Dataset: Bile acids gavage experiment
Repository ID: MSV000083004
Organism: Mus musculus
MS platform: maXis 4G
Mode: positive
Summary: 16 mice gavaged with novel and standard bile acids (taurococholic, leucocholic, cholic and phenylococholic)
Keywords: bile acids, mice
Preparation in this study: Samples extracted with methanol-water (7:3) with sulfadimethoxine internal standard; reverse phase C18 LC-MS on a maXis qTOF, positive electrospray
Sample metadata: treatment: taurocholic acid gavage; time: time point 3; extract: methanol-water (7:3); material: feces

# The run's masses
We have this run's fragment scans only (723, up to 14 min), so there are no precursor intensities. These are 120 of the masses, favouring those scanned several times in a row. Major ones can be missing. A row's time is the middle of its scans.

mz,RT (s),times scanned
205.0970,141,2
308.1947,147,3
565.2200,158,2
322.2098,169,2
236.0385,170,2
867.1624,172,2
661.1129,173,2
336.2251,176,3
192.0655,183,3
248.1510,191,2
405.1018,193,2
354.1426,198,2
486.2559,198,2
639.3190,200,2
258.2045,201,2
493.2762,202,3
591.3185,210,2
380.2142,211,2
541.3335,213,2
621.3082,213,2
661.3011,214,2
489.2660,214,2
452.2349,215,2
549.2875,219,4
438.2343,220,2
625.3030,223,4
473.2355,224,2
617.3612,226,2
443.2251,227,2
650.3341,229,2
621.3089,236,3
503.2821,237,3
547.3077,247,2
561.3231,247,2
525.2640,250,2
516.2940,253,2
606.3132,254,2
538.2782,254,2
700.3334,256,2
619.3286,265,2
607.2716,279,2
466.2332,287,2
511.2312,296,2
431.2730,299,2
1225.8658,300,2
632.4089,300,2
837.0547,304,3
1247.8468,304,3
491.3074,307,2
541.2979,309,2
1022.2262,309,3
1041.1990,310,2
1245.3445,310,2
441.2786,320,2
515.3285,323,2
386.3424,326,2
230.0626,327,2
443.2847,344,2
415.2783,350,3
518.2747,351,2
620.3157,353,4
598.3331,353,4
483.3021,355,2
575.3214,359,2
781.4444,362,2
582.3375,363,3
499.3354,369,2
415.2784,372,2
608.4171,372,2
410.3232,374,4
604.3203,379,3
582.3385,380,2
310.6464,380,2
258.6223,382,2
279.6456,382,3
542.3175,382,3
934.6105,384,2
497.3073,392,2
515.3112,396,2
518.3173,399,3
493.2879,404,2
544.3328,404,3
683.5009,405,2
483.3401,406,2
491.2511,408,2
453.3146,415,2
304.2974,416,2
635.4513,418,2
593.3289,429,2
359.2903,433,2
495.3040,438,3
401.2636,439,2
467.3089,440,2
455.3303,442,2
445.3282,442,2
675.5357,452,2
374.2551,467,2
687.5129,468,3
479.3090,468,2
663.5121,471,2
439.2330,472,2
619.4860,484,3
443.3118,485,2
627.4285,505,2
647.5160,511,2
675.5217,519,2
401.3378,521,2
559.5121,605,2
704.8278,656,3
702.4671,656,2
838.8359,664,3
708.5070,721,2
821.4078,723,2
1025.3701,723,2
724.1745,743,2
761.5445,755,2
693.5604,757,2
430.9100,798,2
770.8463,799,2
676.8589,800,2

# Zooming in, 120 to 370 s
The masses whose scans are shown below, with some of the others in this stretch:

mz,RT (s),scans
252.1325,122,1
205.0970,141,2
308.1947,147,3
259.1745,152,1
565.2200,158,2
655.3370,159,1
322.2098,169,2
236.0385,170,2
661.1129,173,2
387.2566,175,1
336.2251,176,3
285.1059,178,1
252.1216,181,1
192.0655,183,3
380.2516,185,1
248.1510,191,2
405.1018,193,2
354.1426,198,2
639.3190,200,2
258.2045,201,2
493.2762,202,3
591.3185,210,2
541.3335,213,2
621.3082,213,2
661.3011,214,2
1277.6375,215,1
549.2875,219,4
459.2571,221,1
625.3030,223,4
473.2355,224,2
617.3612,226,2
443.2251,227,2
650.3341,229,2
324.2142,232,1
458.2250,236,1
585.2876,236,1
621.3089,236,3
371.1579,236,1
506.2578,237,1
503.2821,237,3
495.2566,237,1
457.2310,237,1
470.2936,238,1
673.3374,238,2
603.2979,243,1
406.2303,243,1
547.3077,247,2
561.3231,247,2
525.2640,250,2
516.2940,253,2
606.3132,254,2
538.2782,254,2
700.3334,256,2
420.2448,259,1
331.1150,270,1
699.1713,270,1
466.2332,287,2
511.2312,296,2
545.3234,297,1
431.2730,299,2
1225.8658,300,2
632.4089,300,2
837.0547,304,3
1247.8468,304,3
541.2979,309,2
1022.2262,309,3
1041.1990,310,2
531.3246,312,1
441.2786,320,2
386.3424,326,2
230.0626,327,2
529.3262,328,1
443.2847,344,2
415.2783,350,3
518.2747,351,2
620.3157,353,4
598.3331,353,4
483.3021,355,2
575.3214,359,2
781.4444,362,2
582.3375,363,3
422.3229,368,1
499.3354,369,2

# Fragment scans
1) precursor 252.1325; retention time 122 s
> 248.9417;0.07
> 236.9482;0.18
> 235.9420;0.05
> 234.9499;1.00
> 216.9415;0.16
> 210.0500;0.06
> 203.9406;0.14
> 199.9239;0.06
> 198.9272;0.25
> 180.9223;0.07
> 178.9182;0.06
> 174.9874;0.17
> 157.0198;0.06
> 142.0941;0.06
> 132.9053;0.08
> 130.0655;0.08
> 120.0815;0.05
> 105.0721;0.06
Not annotated.

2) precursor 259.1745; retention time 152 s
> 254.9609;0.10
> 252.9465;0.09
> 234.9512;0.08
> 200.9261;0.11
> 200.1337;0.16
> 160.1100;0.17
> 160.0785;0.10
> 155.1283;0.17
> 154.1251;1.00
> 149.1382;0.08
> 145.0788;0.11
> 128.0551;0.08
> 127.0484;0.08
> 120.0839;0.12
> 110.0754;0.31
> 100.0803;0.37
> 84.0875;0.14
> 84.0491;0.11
No annotation.

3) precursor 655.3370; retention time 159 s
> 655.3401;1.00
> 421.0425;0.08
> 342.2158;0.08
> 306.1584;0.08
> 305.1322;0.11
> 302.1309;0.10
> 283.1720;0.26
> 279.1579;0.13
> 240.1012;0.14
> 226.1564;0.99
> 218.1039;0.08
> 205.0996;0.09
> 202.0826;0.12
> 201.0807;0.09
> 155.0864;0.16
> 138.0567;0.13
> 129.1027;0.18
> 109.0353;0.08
Tentative composition C28H47N8O10+. This ion alone may not settle the call. Estimated probability 0.53.
Fragment ions:
129.1027 C6H13N2O+
155.0864 C12H11+
226.1564 C11H20N3O2+
283.1720 C8H23N6O5+
655.3401 C28H47N8O10+ (precursor)

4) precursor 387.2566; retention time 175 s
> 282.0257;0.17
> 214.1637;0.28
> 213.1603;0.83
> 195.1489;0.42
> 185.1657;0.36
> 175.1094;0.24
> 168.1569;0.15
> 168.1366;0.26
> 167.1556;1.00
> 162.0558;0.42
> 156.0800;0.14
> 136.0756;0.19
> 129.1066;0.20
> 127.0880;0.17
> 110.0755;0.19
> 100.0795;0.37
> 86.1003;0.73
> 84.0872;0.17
Low-mass fragments fit 167.1556 C10H19N2+, 127.0880 C6H11N2O+.

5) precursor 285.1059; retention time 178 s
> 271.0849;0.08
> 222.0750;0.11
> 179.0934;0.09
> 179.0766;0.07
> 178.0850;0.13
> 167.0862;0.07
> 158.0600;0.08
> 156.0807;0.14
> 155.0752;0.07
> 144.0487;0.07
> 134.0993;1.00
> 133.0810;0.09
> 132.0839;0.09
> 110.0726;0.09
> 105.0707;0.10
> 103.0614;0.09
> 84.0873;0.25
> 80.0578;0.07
Low-mass fragments fit 156.0807 C11H10N+, 105.0707 C8H9+.

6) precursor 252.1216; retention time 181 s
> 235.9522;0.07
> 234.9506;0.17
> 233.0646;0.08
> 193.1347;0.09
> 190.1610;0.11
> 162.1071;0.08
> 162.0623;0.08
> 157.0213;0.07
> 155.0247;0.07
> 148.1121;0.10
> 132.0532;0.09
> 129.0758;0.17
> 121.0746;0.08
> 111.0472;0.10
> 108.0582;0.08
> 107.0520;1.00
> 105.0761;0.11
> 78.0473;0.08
Tentative composition C13H18NO4+. Some main peaks are unassigned, so the spectrum may be mixed.

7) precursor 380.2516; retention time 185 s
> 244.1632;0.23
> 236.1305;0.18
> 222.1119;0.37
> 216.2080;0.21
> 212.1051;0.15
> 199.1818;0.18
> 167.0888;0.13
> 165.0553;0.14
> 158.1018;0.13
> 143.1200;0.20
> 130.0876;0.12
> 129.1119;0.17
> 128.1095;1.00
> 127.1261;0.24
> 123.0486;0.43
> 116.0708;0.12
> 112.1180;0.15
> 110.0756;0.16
Low-mass fragments fit 130.0876 C6H12NO2+, 116.0708 C5H10NO2+.

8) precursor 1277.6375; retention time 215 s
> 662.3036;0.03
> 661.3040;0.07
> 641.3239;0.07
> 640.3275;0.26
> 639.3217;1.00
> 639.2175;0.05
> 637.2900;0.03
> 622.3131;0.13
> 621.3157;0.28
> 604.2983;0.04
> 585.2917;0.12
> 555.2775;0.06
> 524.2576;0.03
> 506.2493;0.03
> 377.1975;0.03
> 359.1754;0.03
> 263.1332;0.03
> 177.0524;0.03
Tentative composition C60H93N8O22+. This ion alone may not settle the call. Some main peaks are unassigned, so the spectrum may be mixed.

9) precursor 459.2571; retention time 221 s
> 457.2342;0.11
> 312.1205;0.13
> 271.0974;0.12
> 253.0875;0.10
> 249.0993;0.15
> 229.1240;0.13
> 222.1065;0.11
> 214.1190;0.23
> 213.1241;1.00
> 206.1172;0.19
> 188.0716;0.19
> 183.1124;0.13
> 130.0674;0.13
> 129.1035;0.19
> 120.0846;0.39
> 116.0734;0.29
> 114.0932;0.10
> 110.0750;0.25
Tentative composition C24H35N4O5+. This ion alone may not settle the call. Estimated probability 0.76.
Fragment ions:
129.1035 C6H13N2O+
183.1124 C9H15N2O2+
188.0716 C11H10NO2+
206.1172 C12H16NO2+
213.1241 C10H17N2O3+
214.1190 C9H16N3O3+
229.1240 C15H17O2+
249.0993 C11H13N4O3+
253.0875 C16H13O3+
271.0974 C16H15O4+ (C8H20N4O lost)
312.1205 C16H16N4O3+•

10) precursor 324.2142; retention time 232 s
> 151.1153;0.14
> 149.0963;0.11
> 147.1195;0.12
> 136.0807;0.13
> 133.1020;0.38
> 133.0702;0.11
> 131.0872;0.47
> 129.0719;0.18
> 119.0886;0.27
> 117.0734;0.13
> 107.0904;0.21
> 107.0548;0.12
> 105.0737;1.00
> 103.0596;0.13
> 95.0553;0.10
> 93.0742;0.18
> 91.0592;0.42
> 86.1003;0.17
Tentative composition C18H30NO4+. Some main peaks are unassigned, so the spectrum may be mixed.

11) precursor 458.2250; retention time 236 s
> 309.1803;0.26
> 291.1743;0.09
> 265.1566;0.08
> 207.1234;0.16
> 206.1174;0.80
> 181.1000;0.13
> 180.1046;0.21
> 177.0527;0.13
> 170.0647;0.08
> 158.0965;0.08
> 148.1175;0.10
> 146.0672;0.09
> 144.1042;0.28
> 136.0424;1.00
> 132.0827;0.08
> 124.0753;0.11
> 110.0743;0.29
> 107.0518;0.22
Low-mass fragments fit 158.0965 C11H12N+.

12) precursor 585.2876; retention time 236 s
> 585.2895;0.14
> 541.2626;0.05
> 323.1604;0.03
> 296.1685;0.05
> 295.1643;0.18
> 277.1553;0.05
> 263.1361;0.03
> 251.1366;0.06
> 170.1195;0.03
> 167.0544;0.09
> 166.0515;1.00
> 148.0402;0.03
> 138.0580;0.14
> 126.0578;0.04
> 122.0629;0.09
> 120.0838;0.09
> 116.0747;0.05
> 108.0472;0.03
Tentative composition C28H42N4NaO8+. This ion alone may not settle the call. Estimated probability 0.52.

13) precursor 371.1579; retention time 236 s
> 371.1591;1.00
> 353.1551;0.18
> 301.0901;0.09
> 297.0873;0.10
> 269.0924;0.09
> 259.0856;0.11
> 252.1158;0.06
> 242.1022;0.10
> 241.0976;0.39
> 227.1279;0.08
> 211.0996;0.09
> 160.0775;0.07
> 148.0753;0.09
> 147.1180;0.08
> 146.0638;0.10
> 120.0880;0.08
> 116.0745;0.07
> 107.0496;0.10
Tentative composition C20H23N2O5+. Estimated probability 0.55.
Fragment ions:
107.0496 C7H7O+
147.1180 C11H15+
148.0753 C9H10NO+
211.0996 C14H13NO+•
227.1279 C12H19O4+ (C8H4N2O lost)
241.0976 C14H13N2O2+ (C6H10O3 lost)
252.1158 C17H16O2+•
259.0856 C17H11N2O+
269.0924 C15H13N2O3+ (C5H10O2 lost)
297.0873 C16H13N2O4+ (C4H10O lost)
371.1591 C20H23N2O5+ (precursor)

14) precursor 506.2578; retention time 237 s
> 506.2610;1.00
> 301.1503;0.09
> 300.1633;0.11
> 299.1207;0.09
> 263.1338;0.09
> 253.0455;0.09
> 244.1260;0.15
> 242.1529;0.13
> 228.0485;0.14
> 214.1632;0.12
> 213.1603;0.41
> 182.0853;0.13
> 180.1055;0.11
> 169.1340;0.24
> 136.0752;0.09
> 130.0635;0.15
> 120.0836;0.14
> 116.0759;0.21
[M+Na]+ of C27H37N3O5; best candidate, uncertain: CC(=O)NCCCCN(CCCNC(=O)CCc1ccc(O)cc1)C(=O)CCc1ccc(O)cc1. This ion alone may not settle the call. Estimated probability 0.52.
Fragment ions:
130.0635 C7H9NNa+
136.0752 C8H10NO+
169.1340 C9H17N2O+
182.0853 C12H10N2+•
244.1260 C8H19N3NaO4+
253.0455 C11H8N3NaO3+•
506.2610 C27H37N3NaO5+ (precursor)

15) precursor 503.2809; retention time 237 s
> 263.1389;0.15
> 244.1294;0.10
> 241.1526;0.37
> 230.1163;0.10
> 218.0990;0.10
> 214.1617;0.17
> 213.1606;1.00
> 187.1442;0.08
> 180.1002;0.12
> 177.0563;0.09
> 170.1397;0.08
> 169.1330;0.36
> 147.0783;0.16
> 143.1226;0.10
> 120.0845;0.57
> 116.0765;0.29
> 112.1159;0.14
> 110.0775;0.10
C26H39N4O6+; most likely C26H38N4O6 as [M+H]+. No structure assigned. This scan alone may not settle the call. Estimated probability 0.88.
Fragment ions:
147.0783 C8H9N3+•
169.1330 C9H17N2O+
177.0563 C10H9O3+
187.1442 C9H19N2O2+
213.1606 C11H21N2O2+
241.1526 C7H21N4O5+
244.1294 C10H18N3O4+
263.1389 C14H19N2O3+

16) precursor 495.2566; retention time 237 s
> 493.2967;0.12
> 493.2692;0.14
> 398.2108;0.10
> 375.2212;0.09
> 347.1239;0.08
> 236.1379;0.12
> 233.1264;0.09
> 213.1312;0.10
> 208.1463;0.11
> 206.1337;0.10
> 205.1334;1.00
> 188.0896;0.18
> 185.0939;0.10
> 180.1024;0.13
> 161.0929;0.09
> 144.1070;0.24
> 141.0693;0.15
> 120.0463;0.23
No confident match or formula.

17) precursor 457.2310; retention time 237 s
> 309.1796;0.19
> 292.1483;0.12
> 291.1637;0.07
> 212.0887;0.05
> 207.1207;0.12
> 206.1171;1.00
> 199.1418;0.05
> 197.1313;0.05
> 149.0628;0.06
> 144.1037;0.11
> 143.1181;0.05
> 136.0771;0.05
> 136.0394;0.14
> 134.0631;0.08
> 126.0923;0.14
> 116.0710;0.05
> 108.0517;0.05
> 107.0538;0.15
Low-mass fragments fit 136.0771 C8H10NO+, 126.0923 C7H12NO+, 116.0710 C5H10NO2+.

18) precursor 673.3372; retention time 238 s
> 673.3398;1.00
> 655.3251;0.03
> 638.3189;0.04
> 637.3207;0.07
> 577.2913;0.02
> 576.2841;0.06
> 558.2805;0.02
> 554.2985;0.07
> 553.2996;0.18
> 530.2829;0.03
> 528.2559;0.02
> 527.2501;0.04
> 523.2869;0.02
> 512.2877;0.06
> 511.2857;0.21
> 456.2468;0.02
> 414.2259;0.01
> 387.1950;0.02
C32H50N4NaO10+; most likely C32H50N4O10 as [M+Na]+. No structure assigned. This ion alone may not settle the call. Estimated probability 0.77.
Fragment ions:
511.2857 C25H44NaO9+ (C7H6N4O lost)
576.2841 C30H42NO10+ (C2H8N3Na lost)
673.3398 C32H50N4NaO10+ (precursor)

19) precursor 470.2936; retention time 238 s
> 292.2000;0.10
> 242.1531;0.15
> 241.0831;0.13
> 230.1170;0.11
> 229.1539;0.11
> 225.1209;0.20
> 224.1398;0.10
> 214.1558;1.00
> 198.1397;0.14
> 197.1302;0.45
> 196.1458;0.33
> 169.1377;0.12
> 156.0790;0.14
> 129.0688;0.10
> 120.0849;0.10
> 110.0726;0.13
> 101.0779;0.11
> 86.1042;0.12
Tentative composition C22H40N5O6+. This spectrum alone may not be enough to confirm it. Estimated probability 0.55.
Fragment ions:
196.1458 C10H18N3O+
197.1302 C10H17N2O2+
198.1397 C15H18+•
214.1558 C10H20N3O2+
224.1398 C11H18N3O2+
230.1170 C14H16NO2+
241.0831 C10H13N2O5+

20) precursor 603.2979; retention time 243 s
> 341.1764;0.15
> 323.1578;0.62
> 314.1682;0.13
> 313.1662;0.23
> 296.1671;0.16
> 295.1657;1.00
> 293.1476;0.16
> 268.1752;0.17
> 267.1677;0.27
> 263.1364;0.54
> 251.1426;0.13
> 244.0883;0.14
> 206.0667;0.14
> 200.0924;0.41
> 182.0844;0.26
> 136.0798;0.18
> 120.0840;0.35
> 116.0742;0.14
Tentative composition C30H43N4O9+. This ion alone may not settle the call. Estimated probability 0.86.
Fragment ions:
182.0844 C12H10N2+•
200.0924 C9H14NO4+
206.0667 C7H12NO6+
244.0883 C16H10N3+
251.1426 C18H19O+
263.1364 C9H19N4O5+
267.1677 C9H23N4O5+
268.1752 C11H26NO6+
295.1657 C15H23N2O4+
323.1578 C11H23N4O7+
341.1764 C21H25O4+

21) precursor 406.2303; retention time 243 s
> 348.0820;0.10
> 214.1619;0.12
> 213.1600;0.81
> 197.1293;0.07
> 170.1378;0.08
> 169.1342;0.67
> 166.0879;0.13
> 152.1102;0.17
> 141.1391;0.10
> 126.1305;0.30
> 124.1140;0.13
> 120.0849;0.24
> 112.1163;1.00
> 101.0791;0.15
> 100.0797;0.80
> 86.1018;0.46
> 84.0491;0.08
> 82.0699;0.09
Tentative composition C21H32N3O5+. This scan alone may not settle the call. Some main peaks are unassigned, so the spectrum may be mixed.

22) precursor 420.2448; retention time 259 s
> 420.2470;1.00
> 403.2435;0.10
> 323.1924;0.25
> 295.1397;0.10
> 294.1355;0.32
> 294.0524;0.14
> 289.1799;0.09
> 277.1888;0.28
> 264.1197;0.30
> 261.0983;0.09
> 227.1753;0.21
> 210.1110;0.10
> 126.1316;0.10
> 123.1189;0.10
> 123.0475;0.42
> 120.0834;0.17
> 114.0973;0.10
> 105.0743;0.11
Unknown.

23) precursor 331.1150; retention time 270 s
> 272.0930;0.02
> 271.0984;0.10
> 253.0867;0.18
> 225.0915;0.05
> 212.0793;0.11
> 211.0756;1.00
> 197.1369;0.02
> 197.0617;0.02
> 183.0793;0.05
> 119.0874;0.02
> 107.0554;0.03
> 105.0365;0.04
Tentative composition C18H19O6+. Estimated probability 0.70.
Fragment ions:
183.0793 C13H11O+ (C5H8O5 lost)
211.0756 C14H11O2+ (C4H8O4 lost)
225.0915 C15H13O2+ (C3H6O4 lost)
253.0867 C16H13O3+ (C2H6O3 lost)
271.0984 C16H15O4+ (C2H4O2 lost)

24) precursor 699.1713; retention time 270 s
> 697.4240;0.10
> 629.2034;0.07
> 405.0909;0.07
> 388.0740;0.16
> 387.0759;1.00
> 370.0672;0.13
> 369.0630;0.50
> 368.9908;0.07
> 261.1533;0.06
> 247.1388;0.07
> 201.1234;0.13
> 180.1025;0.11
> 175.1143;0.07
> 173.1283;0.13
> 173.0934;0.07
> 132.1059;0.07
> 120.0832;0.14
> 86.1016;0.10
Tentative composition C30H35O19+. This scan alone may not settle the call. Estimated probability 0.79.
Fragment ions:
369.0630 C19H13O8+
387.0759 C12H19O14+
405.0909 C12H21O15+

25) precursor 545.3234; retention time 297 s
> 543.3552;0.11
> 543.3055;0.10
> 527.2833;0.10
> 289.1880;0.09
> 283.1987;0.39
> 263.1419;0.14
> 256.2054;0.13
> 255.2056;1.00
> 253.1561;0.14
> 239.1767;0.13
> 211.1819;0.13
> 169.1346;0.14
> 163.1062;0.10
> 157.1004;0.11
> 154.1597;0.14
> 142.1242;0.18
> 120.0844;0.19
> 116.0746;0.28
Low-mass fragments fit 169.1346 C9H17N2O+, 154.1597 C10H20N+.

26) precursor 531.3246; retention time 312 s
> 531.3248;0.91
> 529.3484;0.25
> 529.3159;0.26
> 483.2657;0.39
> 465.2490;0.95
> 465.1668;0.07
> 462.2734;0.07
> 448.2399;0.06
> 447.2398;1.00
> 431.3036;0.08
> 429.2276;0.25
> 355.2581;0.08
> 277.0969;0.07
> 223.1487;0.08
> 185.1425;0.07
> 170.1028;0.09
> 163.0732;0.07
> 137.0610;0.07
Low-mass fragments fit 170.1028 C6H12N5O+, 137.0610 C8H9O2+.

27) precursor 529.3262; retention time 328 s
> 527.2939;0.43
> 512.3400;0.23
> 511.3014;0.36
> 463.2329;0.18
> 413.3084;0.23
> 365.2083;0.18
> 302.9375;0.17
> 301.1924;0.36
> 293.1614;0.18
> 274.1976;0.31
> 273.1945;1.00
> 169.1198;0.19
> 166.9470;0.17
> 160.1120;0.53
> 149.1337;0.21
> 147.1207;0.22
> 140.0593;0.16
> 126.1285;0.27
Low-mass fragments fit 160.1120 C11H14N+, 149.1337 C11H17+, 126.1285 C8H16N+.

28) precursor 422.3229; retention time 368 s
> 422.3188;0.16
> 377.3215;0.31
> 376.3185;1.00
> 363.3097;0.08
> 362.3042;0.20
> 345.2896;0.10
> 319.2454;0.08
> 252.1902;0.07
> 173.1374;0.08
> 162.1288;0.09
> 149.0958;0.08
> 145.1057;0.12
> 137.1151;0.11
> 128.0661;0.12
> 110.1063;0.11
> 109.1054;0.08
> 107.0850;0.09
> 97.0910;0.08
Neutral losses: CH2O2 to 376.3185, C2H4O2 to 362.3042. Low-mass fragments fit 162.1288 C11H16N+.

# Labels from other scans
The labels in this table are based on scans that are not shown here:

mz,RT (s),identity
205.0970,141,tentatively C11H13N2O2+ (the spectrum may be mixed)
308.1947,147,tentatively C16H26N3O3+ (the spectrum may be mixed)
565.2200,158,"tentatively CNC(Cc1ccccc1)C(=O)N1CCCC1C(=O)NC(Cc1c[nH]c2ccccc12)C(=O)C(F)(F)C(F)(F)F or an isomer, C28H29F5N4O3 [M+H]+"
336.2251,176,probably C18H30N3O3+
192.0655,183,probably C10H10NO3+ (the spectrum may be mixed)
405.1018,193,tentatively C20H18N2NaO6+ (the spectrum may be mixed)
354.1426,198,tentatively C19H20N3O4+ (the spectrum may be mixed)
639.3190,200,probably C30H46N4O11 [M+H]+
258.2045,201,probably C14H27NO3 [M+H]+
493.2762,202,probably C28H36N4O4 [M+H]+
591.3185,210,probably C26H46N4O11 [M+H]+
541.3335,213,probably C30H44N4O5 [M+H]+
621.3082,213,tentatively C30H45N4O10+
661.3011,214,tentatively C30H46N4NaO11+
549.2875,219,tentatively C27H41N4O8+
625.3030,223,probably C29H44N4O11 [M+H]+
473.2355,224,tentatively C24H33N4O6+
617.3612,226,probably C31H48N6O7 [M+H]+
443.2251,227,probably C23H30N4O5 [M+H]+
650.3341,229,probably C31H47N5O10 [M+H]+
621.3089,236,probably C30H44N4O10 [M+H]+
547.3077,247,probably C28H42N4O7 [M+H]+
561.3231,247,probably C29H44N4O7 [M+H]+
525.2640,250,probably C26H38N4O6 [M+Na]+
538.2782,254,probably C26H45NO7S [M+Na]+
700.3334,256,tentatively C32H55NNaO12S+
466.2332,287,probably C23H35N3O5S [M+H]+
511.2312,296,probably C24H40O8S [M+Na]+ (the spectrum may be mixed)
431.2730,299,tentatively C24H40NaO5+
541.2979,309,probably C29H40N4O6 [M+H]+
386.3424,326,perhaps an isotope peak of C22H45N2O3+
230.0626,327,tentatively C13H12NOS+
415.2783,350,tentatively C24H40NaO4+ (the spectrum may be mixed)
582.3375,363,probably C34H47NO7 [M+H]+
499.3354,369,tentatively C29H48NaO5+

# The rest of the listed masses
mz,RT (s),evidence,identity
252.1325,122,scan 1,unassigned
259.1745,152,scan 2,unassigned
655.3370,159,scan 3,tentatively C28H47N8O10+
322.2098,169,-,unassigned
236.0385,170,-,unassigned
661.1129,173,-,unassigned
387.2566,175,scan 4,unassigned
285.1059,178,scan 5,unassigned
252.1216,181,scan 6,tentatively C13H18NO4+ (the spectrum may be mixed)
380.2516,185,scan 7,unassigned
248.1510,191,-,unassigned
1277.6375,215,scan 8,tentatively C60H93N8O22+ (the spectrum may be mixed)
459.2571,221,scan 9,tentatively C24H35N4O5+
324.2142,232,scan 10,tentatively C18H30NO4+ (the spectrum may be mixed)
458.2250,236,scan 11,unassigned
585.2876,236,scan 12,tentatively C28H42N4NaO8+
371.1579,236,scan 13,tentatively C20H23N2O5+
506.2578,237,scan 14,"tentatively CC(=O)NCCCCN(CCCNC(=O)CCc1ccc(O)cc1)C(=O)CCc1ccc(O)cc1, C27H37N3O5 [M+Na]+"
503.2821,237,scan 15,probably C26H38N4O6 [M+H]+
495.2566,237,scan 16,unassigned
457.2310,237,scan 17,unassigned
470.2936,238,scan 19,tentatively C22H40N5O6+
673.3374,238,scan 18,probably C32H50N4O10 [M+Na]+
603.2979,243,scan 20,tentatively C30H43N4O9+
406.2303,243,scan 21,tentatively C21H32N3O5+ (the spectrum may be mixed)
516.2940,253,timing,probably [M+H]+ of the molecule that gives 538.2782 (C26H45NO7S)
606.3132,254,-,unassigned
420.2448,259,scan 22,unassigned
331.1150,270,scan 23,tentatively C18H19O6+
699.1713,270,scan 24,tentatively C30H35O19+
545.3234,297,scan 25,unassigned
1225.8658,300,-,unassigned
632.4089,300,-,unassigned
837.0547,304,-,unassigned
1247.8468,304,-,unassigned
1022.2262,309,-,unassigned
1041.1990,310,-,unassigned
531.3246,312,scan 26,unassigned
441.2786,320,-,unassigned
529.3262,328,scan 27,unassigned
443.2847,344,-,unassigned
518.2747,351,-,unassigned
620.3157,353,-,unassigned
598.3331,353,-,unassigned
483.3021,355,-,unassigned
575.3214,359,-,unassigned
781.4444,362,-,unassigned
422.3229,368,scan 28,unassigned

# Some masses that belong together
- At 254 s, 2 masses probably come from one molecule, C26H45NO7S: 538.2782 [M+Na]+ and 516.2940 [M+H]+.